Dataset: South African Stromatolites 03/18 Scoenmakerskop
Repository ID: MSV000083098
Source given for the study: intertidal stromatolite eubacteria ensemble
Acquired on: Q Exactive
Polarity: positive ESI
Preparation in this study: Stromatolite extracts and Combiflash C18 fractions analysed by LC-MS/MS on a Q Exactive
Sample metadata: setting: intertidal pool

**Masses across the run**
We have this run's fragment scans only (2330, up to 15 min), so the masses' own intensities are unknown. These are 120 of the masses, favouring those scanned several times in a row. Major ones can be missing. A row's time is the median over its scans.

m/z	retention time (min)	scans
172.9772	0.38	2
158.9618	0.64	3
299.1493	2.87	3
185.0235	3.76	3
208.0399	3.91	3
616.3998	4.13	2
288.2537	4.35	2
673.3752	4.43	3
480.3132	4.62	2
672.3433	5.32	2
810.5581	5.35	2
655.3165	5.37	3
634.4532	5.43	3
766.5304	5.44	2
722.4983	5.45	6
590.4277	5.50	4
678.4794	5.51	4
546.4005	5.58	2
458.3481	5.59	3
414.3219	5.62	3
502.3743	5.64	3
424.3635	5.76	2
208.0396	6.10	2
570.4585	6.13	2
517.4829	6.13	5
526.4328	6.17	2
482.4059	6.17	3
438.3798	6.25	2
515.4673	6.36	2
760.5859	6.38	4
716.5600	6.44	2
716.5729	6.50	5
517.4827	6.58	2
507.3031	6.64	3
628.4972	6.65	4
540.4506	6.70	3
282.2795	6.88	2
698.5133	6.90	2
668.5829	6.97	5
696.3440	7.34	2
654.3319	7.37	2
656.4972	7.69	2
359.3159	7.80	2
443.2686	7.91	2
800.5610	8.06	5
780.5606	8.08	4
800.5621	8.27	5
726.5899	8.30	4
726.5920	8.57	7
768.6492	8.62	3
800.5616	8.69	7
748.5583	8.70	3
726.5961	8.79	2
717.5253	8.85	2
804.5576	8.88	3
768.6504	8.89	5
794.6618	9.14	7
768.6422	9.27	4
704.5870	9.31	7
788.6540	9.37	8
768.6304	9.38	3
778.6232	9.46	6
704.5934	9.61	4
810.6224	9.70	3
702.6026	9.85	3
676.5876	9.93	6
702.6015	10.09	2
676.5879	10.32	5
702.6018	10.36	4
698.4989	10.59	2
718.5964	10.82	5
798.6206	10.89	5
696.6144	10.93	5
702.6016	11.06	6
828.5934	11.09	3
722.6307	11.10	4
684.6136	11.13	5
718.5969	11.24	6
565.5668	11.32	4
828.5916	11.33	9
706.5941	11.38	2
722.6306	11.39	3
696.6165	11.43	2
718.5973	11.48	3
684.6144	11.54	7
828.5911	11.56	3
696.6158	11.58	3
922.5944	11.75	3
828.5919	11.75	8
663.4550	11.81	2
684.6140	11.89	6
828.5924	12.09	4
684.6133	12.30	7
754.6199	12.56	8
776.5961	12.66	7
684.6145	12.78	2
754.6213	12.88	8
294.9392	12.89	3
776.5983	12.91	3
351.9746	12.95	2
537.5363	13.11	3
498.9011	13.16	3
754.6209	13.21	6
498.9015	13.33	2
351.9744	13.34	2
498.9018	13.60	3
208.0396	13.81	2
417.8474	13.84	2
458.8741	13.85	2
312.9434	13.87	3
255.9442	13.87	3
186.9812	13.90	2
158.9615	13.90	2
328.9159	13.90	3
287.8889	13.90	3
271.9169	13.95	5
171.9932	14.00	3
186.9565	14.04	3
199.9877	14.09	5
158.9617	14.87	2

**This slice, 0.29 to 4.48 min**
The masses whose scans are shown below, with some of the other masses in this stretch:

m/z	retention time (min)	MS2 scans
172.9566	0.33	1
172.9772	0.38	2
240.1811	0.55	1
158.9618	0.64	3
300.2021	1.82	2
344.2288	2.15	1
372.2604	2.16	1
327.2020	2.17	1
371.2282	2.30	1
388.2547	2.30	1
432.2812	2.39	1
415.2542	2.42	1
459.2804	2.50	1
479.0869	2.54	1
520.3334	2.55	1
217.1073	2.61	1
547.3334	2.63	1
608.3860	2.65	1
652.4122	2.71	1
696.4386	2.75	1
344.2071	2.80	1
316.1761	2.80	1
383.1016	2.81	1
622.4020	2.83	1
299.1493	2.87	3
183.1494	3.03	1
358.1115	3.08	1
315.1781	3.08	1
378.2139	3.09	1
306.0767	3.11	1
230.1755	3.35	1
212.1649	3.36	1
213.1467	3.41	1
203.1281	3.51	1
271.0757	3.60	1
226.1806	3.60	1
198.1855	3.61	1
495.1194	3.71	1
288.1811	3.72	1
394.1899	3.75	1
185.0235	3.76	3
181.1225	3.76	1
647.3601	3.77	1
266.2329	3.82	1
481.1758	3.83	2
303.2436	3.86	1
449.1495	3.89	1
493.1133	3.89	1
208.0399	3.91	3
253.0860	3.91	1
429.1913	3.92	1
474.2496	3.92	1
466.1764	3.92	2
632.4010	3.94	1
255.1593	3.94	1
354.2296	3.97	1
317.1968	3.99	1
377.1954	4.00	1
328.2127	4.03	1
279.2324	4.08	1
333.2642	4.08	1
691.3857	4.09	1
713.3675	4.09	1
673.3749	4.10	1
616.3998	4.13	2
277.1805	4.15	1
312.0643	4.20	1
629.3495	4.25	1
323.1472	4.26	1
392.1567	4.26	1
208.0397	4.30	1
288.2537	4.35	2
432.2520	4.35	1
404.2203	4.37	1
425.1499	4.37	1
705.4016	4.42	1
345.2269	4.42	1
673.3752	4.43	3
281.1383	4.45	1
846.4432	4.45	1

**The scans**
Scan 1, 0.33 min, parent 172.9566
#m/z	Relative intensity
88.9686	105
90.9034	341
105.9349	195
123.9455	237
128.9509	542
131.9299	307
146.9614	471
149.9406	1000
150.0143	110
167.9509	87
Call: Reads as inorganic or metal-containing ion. Confidence 0.80.

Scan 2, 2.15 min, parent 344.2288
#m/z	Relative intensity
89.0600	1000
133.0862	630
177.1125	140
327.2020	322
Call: Likely heptaethylene glycol, OCCOCCOCCOCCOCCOCCOCCO (C14H30O8, [M+NH4]+). Confidence 0.79. Likely class: Organooxygen compounds.
Assigned peaks: 327.2020 C14H31O8+ loss of NH3; 177.1125 C8H17O4+; 133.0862 C6H13O3+; 89.0600 C4H9O2+
Structure candidates for C14H30O8 [M+NH4]+, most likely first: heptaethylene glycol, OCCOCCOCCOCCOCCOCCOCCO (0.79); none of these (0.21)

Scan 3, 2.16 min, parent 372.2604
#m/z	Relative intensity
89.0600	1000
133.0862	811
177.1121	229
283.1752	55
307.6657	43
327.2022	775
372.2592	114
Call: C16H38NO8+; most likely C16H34O8 as [M+NH4]+. No structure assigned. Confidence 0.95. Likely class: Organooxygen compounds.
Assigned peaks: 372.2592 precursor; 327.2022 C14H31O8+ loss of C2H7N; 283.1752 C12H27O7+ loss of C4H11NO; 177.1121 C8H17O4+; 133.0862 C6H13O3+; 89.0600 C4H9O2+
Structure candidates for C16H34O8 [M+NH4]+, most likely first: CCOCCOCCOCCOCCOCCOCCOCCO (0.20); none of these (0.80)

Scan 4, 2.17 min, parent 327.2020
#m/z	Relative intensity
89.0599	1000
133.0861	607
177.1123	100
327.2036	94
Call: Elutes with scan 2, and the two masses fit one molecule, C14H30O8, as [M+NH4]+ there and [M+H]+ here. That would make the ion C14H31O8+.
Assigned peaks: 327.2036 precursor; 177.1123 C8H17O4+; 133.0861 C6H13O3+; 89.0599 C4H9O2+

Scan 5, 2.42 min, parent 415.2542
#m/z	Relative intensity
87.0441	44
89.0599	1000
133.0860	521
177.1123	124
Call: Best structure, with high confidence: Nonaethylene glycol, OCCOCCOCCOCCOCCOCCOCCOCCOCCO (C18H38O10, [M+H]+). Confidence 0.92. Likely class: Organooxygen compounds.
Assigned peaks: 177.1123 C8H17O4+; 133.0860 C6H13O3+; 89.0599 C4H9O2+; 87.0441 C4H7O2+
Structure candidates for C18H38O10 [M+H]+, most likely first: Nonaethylene glycol, OCCOCCOCCOCCOCCOCCOCCOCCOCCO (0.92); none of these (0.08)

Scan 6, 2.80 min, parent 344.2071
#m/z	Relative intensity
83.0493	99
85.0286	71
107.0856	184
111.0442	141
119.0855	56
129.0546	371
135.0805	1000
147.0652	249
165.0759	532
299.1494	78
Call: Ion formula probably C17H30NO6+. Confidence 0.64.
Assigned peaks: 299.1494 C15H23O6+ loss of C2H7N; 165.0759 C6H13O5+; 147.0652 C6H11O4+; 135.0805 C9H11O+; 129.0546 C6H9O3+; 119.0855 C9H11+; 111.0442 C6H7O2+; 107.0856 C8H11+; 85.0286 C4H5O2+; 83.0493 C5H7O+

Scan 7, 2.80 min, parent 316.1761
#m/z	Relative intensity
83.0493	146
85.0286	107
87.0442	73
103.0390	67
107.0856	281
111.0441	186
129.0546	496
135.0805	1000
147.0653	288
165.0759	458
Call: Composition C15H26NO6+; not identified further. Confidence 0.99.
Assigned peaks: 165.0759 C6H13O5+; 147.0653 C6H11O4+; 135.0805 C9H11O+; 129.0546 C6H9O3+; 111.0441 C6H7O2+; 107.0856 C8H11+; 103.0390 C4H7O3+; 87.0442 C4H7O2+; 85.0286 C4H5O2+; 83.0493 C5H7O+

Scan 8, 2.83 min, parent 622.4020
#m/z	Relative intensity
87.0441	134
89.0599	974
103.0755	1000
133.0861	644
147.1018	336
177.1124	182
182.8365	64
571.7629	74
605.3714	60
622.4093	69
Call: [M+NH4]+ of C27H56O14; best candidate, uncertain: COCCOCCOCCOCCOCCOCCOCCOCCOCCOCCOCCOCCOCCO. Confidence 0.64. Likely class: Organooxygen compounds.
Assigned peaks: 177.1124 C8H17O4+; 147.1018 C7H15O3+; 133.0861 C6H13O3+; 103.0755 C5H11O2+; 89.0599 C4H9O2+; 87.0441 C4H7O2+
Structure candidates for C27H56O14 [M+NH4]+, most likely first: COCCOCCOCCOCCOCCOCCOCCOCCOCCOCCOCCOCCOCCO (0.64); none of these (0.36)

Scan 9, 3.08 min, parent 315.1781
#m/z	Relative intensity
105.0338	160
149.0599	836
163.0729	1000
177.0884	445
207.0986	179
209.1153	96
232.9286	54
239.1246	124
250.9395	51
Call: Composition C12H23N6O4+; not identified further. Another ion of the same compound would help confirm this. Confidence 0.93.
Assigned peaks: 239.1246 C9H15N6O2+ loss of C3H8O2; 209.1153 C8H13N6O+; 163.0729 C6H7N6+; 105.0338 C7H5O+

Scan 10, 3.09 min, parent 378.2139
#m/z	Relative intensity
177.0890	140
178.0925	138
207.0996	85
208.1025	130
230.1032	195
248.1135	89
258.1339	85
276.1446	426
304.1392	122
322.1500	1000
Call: Losses from the precursor: C4H8 to 322.1500. Formula candidates: C17H32NO8+ 0.09.

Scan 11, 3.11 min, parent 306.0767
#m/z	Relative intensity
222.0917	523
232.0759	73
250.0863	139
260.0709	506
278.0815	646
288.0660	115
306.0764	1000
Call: C18H12NO4+; most likely C18H11NO4 as [M+H]+. No structure assigned. Confidence 0.94.
Assigned peaks: 306.0764 precursor; 288.0660 C18H10NO3+ loss of H2O; 278.0815 C17H12NO3+ loss of CO; 260.0709 C17H10NO2+ loss of CH2O2; 250.0863 C16H12NO2+ loss of C2O2; 232.0759 C16H10NO+ loss of C2H2O3; 222.0917 C15H12NO+ loss of C3O3

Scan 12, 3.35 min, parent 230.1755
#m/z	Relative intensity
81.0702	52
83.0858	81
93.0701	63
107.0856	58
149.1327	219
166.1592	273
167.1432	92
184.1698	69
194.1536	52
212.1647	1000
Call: C12H24NO3+; most likely C12H23NO3 as [M+H]+. No structure assigned. Confidence 0.98. Likely class: Fatty Acyls.
Assigned peaks: 212.1647 C12H22NO2+ loss of H2O; 194.1536 C12H20NO+ loss of 2 H2O; 184.1698 C11H22NO+ loss of CH2O2; 167.1432 C11H19O+ loss of CH5NO2; 166.1592 C11H20N+ loss of CH2O2 + H2O; 149.1327 C11H17+; 107.0856 C8H11+; 93.0701 C7H9+; 83.0858 C6H11+; 81.0702 C6H9+
Structure candidates for C12H23NO3 [M+H]+, most likely first: 12-amino-12-oxododecanoic acid, NC(=O)CCCCCCCCCCC(=O)O (in silico) (0.21); none of these (0.79)

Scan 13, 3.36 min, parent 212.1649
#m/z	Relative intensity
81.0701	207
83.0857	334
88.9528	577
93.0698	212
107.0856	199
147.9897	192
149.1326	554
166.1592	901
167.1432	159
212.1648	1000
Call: Appears at about the same time as scan 12, and the two masses fit one molecule, C12H23NO3, as [M+H]+ there and [M+H-H2O]+ here. The ion is then C12H22NO2+.
Assigned peaks: 212.1648 precursor; 167.1432 C11H19O+ loss of CH3NO; 166.1592 C11H20N+ loss of CH2O2; 149.1326 C11H17+ loss of CH5NO2; 107.0856 C8H11+; 93.0698 C7H9+; 83.0857 C6H11+; 81.0701 C6H9+
Structure candidates, most likely first: azacyclotridecane-2,13-dione, O=C1CCCCCCCCCCC(=O)N1 as [M+H]+ (0.16); 12-amino-12-oxododecanoic acid, NC(=O)CCCCCCCCCCC(=O)O as [M+H-H2O]+ (in silico) (0.09); none of these (0.75)

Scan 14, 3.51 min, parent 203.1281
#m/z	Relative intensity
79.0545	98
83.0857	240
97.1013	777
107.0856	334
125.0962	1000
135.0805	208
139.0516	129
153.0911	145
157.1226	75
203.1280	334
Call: [M+H]+ of C10H18O4; best candidate, uncertain: COC(=O)CCCCCCCC(=O)O. Confidence 0.65.
Assigned peaks: 203.1280 precursor; 157.1226 C9H17O2+ loss of CH2O2; 153.0911 C9H13O2+; 135.0805 C9H11O+; 125.0962 C8H13O+ loss of C2H6O3; 107.0856 C8H11+; 97.1013 C7H13+; 83.0857 C6H11+; 79.0545 C6H7+
Structure candidates for C10H18O4 [M+H]+, most likely first: COC(=O)CCCCCCCC(=O)O (0.65); Sebacic acid, O=C(O)CCCCCCCCC(=O)O (0.09); none of these (0.26)

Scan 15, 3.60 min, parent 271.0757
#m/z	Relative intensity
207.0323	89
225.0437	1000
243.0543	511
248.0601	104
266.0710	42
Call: Reads as siloxane background ion. Confidence 0.95.

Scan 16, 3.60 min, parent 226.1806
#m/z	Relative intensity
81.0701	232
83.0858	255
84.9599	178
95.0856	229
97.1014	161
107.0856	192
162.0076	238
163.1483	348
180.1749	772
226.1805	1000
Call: Level 3: related to the [M+H-H2O]+ ion of Brassylic acid, O=C(O)CCCCCCCCCCCC(=O)O, with +HN -O (-0.9840 Da). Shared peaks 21, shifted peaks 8. That gives C13H24NO2+. Treat the relationship as a lead only.
Assigned peaks: 226.1805 precursor; 180.1749 C12H22N+ loss of CH2O2; 163.1483 C12H19+ loss of CH5NO2; 107.0856 C8H11+; 97.1014 C7H13+; 95.0856 C7H11+; 83.0858 C6H11+; 81.0701 C6H9+

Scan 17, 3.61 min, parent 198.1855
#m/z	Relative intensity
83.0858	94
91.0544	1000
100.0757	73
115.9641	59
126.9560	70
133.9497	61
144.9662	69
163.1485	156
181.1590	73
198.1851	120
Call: Composition C12H24NO+; not identified further. Confidence 0.99.
Assigned peaks: 198.1851 precursor; 181.1590 C12H21O+ loss of NH3; 163.1485 C12H19+ loss of H2O + NH3; 100.0757 C5H10NO+ loss of C7H14; 91.0544 C7H7+; 83.0858 C6H11+

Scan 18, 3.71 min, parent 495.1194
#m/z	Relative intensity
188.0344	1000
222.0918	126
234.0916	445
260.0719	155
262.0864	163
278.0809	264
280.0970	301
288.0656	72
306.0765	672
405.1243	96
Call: Formula candidates: C28H19N2O7+ 0.83. If right, neutral C28H18N2O7, [M+H]+. Under C28H19N2O7+: peaks explained: 405.1243 C26H17N2O3+, 306.0765 C18H12NO4+, 288.0656 C18H10NO3+, 278.0809 C17H12NO3+, 262.0864 C17H12NO2+, 260.0719 C17H10NO2+, 234.0916 C16H12NO+, 222.0918 C15H12NO+, 188.0344 C10H6NO3+.

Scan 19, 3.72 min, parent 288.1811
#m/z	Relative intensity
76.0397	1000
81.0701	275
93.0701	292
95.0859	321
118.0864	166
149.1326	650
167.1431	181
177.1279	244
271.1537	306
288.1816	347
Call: Composition C14H26NO5+; not identified further. Confidence 1.00. Likely class: Carboxylic acids and derivatives.
Assigned peaks: 288.1816 precursor; 271.1537 C14H23O5+ loss of NH3; 177.1279 C12H17O+; 167.1431 C11H19O+; 149.1326 C11H17+; 118.0864 C5H12NO2+; 95.0859 C7H11+; 93.0701 C7H9+; 81.0701 C6H9+; 76.0397 C2H6NO2+

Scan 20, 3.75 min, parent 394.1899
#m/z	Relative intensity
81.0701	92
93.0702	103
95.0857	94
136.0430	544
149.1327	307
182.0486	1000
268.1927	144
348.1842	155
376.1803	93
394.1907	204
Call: C17H32NO7S+; most likely C17H31NO7S as [M+H]+. No structure assigned. Confidence 0.94. Likely class: Carboxylic acids and derivatives.
Assigned peaks: 394.1907 precursor; 376.1803 C17H30NO6S+ loss of H2O; 348.1842 C16H30NO5S+ loss of CH2O2; 182.0486 C5H12NO4S+; 149.1327 C11H17+; 136.0430 C4H10NO2S+; 95.0857 C7H11+; 93.0702 C7H9+; 81.0701 C6H9+

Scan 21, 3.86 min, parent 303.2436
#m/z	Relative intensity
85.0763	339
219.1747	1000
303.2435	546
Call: C19H31N2O+; most likely C19H30N2O as [M+H]+. No structure assigned. Confidence 0.84. Likely class: Benzene and substituted derivatives.
Assigned peaks: 303.2435 precursor; 219.1747 C15H23O+ loss of C4H8N2; 85.0763 C4H9N2+

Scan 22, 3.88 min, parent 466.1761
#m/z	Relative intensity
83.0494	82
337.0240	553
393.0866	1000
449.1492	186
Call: Ion formula probably C19H34NO8P2+. Another ion of the same compound would help confirm this. Confidence 0.69.
Assigned peaks: 449.1492 C19H31O8P2+ loss of NH3; 393.0866 C15H23O8P2+ loss of C4H11N; 337.0240 C11H15O8P2+; 83.0494 C5H7O+

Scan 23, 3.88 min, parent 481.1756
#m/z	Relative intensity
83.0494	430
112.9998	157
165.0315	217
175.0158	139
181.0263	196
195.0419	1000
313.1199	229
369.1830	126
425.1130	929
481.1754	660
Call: Losses from the precursor: C4H8 to 425.1130. Fragments with one fitting formula: 83.0494 C5H7O+.

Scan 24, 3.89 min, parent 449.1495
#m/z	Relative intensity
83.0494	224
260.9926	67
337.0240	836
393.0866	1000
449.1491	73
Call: [M+H]+ of C19H30O8P2; best candidate, uncertain: CC(C)(C)c1ccc(OP2(=O)OCC3(COP(=O)(O)OC3)CO2)c(C(C)(C)C)c1. Confidence 0.51.
Assigned peaks: 449.1491 precursor; 393.0866 C15H23O8P2+ loss of C4H8; 337.0240 C11H15O8P2+; 260.9926 C5H11O8P2+; 83.0494 C5H7O+
Structure candidates for C19H30O8P2 [M+H]+, most likely first: CC(C)(C)c1ccc(OP2(=O)OCC3(COP(=O)(O)OC3)CO2)c(C(C)(C)C)c1 (0.51); none of these (0.49)

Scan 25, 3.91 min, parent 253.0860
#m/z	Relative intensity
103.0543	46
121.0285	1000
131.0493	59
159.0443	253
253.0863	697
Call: Composition C16H13O3+; not identified further. Confidence 1.00. Likely class: Benzene and substituted derivatives.
Assigned peaks: 253.0863 precursor; 159.0443 C10H7O2+ loss of C6H6O; 131.0493 C9H7O+; 121.0285 C7H5O2+; 103.0543 C8H7+

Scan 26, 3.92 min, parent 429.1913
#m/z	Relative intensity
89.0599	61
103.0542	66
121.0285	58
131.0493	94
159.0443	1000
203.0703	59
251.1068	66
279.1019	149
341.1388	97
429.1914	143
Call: Ion formula probably C24H29O7+. Confidence 0.56.
Assigned peaks: 429.1914 precursor; 341.1388 C20H21O5+ loss of C4H8O2; 279.1019 C18H15O3+; 251.1068 C17H15O2+; 203.0703 C12H11O3+; 159.0443 C10H7O2+; 131.0493 C9H7O+; 121.0285 C7H5O2+; 103.0542 C8H7+

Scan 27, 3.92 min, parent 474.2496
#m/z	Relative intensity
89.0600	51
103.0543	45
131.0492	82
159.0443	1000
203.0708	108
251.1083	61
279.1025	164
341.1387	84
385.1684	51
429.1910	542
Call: Losses from the precursor: C2H7N to 429.1910. Fragments with one fitting formula: 89.0600 C4H9O2+.

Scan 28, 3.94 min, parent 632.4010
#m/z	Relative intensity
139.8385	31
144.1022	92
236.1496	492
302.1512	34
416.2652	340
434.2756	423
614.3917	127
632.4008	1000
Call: Level 4: C32H57NO11 | [M+H]+.
Assigned peaks: 632.4008 precursor; 614.3917 C32H56NO10+ loss of H2O; 434.2756 C21H40NO8+; 416.2652 C21H38NO7+; 236.1496 C10H22NO5+; 144.1022 C7H14NO2+

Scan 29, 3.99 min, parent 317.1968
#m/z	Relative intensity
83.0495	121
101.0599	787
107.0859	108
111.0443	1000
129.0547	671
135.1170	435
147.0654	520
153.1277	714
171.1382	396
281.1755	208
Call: C16H29O6+; most likely C16H28O6 as [M+H]+. No structure assigned. Confidence 0.97.
Assigned peaks: 281.1755 C16H25O4+ loss of 2 H2O; 171.1382 C10H19O2+; 153.1277 C10H17O+; 147.0654 C6H11O4+; 135.1170 C10H15+; 129.0547 C6H9O3+; 111.0443 C6H7O2+; 107.0859 C8H11+; 101.0599 C5H9O2+; 83.0495 C5H7O+

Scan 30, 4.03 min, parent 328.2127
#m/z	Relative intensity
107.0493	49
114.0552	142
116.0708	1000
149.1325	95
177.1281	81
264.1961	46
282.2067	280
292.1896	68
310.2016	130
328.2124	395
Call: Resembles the [M+H]+ spectrum of 3-hydroxyundecanoyl proline (CCCCCCCCC(O)CC(=O)N1CCCC1C(=O)O, m/z 300.2169); the precursor differs by +CO. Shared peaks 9, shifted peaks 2. That gives C17H29NO5 ([M+H]+). Treat the relationship as a lead only.
Assigned peaks: 328.2124 precursor; 310.2016 C17H28NO4+ loss of H2O; 282.2067 C16H28NO3+ loss of CH2O2; 264.1961 C16H26NO2+ loss of CH2O2 + H2O; 177.1281 C12H17O+; 149.1325 C11H17+; 116.0708 C5H10NO2+; 114.0552 C5H8NO2+; 107.0493 C7H7O+

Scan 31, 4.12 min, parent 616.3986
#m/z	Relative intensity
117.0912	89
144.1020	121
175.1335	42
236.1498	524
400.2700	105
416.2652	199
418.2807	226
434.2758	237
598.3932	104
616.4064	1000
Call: Formula candidates: C32H59NO8P+ 0.61. Under C32H59NO8P+: assigned product ions: 236.1498 C10H22NO5+, 175.1335 C9H19O3+, 144.1020 C7H14NO2+, 117.0912 C6H13O2+.

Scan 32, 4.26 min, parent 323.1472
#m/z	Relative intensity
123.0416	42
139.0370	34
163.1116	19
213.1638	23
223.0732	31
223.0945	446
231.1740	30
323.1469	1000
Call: Ion formula probably C15H24NaO6+. Confidence 0.90.
Assigned peaks: 323.1469 precursor; 223.0945 C10H16NaO4+; 163.1116 C11H15O+; 139.0370 C5H8NaO3+; 123.0416 C5H8NaO2+
Structure candidates for C15H24O6 [M+Na]+, most likely first: CC1(C)COC(=O)C(C)(C)COC(=O)C(C)(C)COC1=O (0.13); 6,7,13,14,20,21-hexaoxatrispiro[4.2.48.2.415.25]henicosane, C1CCC2(C1)OOC1(CCCC1)OOC1(CCCC1)OO2 (0.03); none of these (0.84)

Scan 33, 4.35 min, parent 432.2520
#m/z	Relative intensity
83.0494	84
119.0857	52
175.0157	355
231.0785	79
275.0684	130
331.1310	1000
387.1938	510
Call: Losses from the precursor: C2H7N to 387.1938. Formula candidates: C21H39NO6P+ 0.54. If right, neutral C21H38NO6P, [M+H]+. Under C21H39NO6P+: fragments: 387.1938 C19H32O6P+, 331.1310 C15H24O6P+, 275.0684 C11H16O6P+, 231.0785 C10H16O4P+, 175.0157 C6H8O4P+, 119.0857 C9H11+, 83.0494 C5H7O+.

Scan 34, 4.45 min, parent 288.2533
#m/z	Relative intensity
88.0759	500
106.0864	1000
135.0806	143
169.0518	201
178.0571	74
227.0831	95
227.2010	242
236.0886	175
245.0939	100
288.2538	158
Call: [M+H]+ of C16H33NO3: Lauryl diethanolamide, CCCCCCCCCCCC(=O)N(CCO)CCO, or an isomer much like it. Confidence 0.94. Likely class: Fatty Acyls.
Assigned peaks: 288.2538 precursor; 227.2010 C14H27O2+ loss of C2H7NO; 135.0806 C9H11O+; 106.0864 C4H12NO2+; 88.0759 C4H10NO+
Structure candidates for C16H33NO3 [M+H]+, most likely first: Lauryl diethanolamide, CCCCCCCCCCCC(=O)N(CCO)CCO (0.15); none of these (0.85)

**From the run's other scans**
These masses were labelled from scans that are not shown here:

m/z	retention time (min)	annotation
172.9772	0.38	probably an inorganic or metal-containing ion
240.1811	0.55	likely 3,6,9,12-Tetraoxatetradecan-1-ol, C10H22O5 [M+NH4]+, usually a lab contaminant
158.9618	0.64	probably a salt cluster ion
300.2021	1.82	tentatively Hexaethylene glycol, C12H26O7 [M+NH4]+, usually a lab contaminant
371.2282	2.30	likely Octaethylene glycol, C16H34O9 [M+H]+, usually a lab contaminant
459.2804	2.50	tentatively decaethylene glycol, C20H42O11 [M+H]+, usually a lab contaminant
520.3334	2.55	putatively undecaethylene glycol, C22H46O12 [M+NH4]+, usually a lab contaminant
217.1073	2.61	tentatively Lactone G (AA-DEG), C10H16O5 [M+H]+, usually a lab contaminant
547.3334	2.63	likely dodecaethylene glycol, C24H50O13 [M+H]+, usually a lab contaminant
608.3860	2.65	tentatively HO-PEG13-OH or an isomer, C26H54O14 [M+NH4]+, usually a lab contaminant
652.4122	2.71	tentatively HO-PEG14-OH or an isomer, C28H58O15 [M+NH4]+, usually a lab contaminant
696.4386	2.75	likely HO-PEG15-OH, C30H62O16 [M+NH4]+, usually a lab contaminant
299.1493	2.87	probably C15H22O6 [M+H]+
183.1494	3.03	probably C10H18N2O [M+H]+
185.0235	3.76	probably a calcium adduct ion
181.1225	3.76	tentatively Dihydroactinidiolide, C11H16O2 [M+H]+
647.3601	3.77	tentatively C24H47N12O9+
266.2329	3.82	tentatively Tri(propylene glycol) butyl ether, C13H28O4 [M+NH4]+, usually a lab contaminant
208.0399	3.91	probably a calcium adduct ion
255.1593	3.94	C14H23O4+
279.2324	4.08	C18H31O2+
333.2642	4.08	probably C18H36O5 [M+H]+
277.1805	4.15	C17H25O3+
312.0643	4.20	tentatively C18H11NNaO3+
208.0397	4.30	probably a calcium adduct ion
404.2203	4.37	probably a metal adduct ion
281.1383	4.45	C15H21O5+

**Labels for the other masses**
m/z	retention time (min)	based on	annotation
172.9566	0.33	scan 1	probably an inorganic or metal-containing ion
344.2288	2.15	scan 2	likely heptaethylene glycol, C14H30O8 [M+NH4]+, usually a lab contaminant
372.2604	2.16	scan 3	probably C16H34O8 [M+NH4]+
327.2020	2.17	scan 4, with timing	probably [M+H]+ of the molecule that gives 344.2288 (likely heptaethylene glycol), usually a lab contaminant
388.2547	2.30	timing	probably [M+NH4]+ of the molecule that gives 371.2282 (likely Octaethylene glycol), usually a lab contaminant
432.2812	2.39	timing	probably [M+NH4]+ of the molecule that gives 415.2542 (Nonaethylene glycol), usually a lab contaminant
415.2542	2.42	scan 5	Nonaethylene glycol, C18H38O10 [M+H]+, usually a lab contaminant
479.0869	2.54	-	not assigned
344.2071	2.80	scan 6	tentatively C17H30NO6+
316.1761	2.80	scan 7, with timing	probably [M+NH4]+ of the molecule that gives 299.1493 (C15H22O6)
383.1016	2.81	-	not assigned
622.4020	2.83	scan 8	tentatively COCCOCCOCCOCCOCCOCCOCCOCCOCCOCCOCCOCCOCCO, C27H56O14 [M+NH4]+, usually a lab contaminant
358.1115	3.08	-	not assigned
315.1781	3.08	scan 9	probably C12H23N6O4+
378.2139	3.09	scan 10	not assigned
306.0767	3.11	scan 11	probably C18H11NO4 [M+H]+
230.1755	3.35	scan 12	probably C12H23NO3 [M+H]+
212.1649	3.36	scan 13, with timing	probably [M+H-H2O]+ of the molecule that gives 230.1755 (C12H23NO3)
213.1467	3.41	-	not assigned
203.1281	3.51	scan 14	tentatively COC(=O)CCCCCCCC(=O)O, C10H18O4 [M+H]+
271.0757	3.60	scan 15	probably a siloxane background ion
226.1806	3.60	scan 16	C13H24NO2+
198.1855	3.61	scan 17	C12H24NO+
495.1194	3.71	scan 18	not assigned
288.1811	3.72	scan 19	C14H26NO5+
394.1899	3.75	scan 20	probably C17H31NO7S [M+H]+
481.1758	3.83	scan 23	not assigned
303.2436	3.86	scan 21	probably C19H30N2O [M+H]+
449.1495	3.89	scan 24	tentatively CC(C)(C)c1ccc(OP2(=O)OCC3(COP(=O)(O)OC3)CO2)c(C(C)(C)C)c1, C19H30O8P2 [M+H]+, usually a lab contaminant
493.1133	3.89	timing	probably [M+2Na-H]+ of the molecule that gives 449.1495 (C19H30O8P2), usually a lab contaminant
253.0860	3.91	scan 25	C16H13O3+
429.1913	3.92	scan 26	tentatively C24H29O7+
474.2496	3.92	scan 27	not assigned
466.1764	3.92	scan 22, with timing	probably [M+NH4]+ of the molecule that gives 449.1495 (C19H30O8P2), usually a lab contaminant
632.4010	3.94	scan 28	probably C32H57NO11 [M+H]+
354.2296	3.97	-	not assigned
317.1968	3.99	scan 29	probably C16H28O6 [M+H]+
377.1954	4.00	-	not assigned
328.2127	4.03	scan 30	probably C17H29NO5 [M+H]+
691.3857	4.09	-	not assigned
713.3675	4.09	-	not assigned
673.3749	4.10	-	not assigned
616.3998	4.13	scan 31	not assigned
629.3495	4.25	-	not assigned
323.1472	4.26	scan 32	tentatively C15H24NaO6+
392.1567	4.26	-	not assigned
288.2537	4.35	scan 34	Lauryl diethanolamide or an isomer, C16H33NO3 [M+H]+, usually a lab contaminant
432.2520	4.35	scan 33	not assigned
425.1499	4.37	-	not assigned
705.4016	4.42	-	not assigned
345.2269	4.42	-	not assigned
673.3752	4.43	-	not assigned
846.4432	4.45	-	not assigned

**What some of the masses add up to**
- At 2.15 min, 2 masses probably come from one molecule, likely heptaethylene glycol (C14H30O8), usually a lab contaminant: 344.2288 [M+NH4]+ and 327.2020 [M+H]+.
- At 2.30 min, 2 masses probably come from one molecule, likely Octaethylene glycol (C16H34O9), usually a lab contaminant: 371.2282 [M+H]+ and 388.2547 [M+NH4]+.
- At 2.42 min, 2 masses probably come from one molecule, Nonaethylene glycol (C18H38O10), usually a lab contaminant: 415.2542 [M+H]+ and 432.2812 [M+NH4]+.
- At 2.87 min, 2 masses probably come from one molecule, C15H22O6: 299.1493 [M+H]+ and 316.1761 [M+NH4]+.
- At 3.35 min, 2 masses probably come from one molecule, C12H23NO3: 230.1755 [M+H]+ and 212.1649 [M+H-H2O]+.
- At 3.89 min, 3 masses probably come from one molecule, tentatively CC(C)(C)c1ccc(OP2(=O)OCC3(COP(=O)(O)OC3)CO2)c(C(C)(C)C)c1 (C19H30O8P2), usually a lab contaminant: 449.1495 [M+H]+, 466.1764 [M+NH4]+ and 493.1133 [M+2Na-H]+.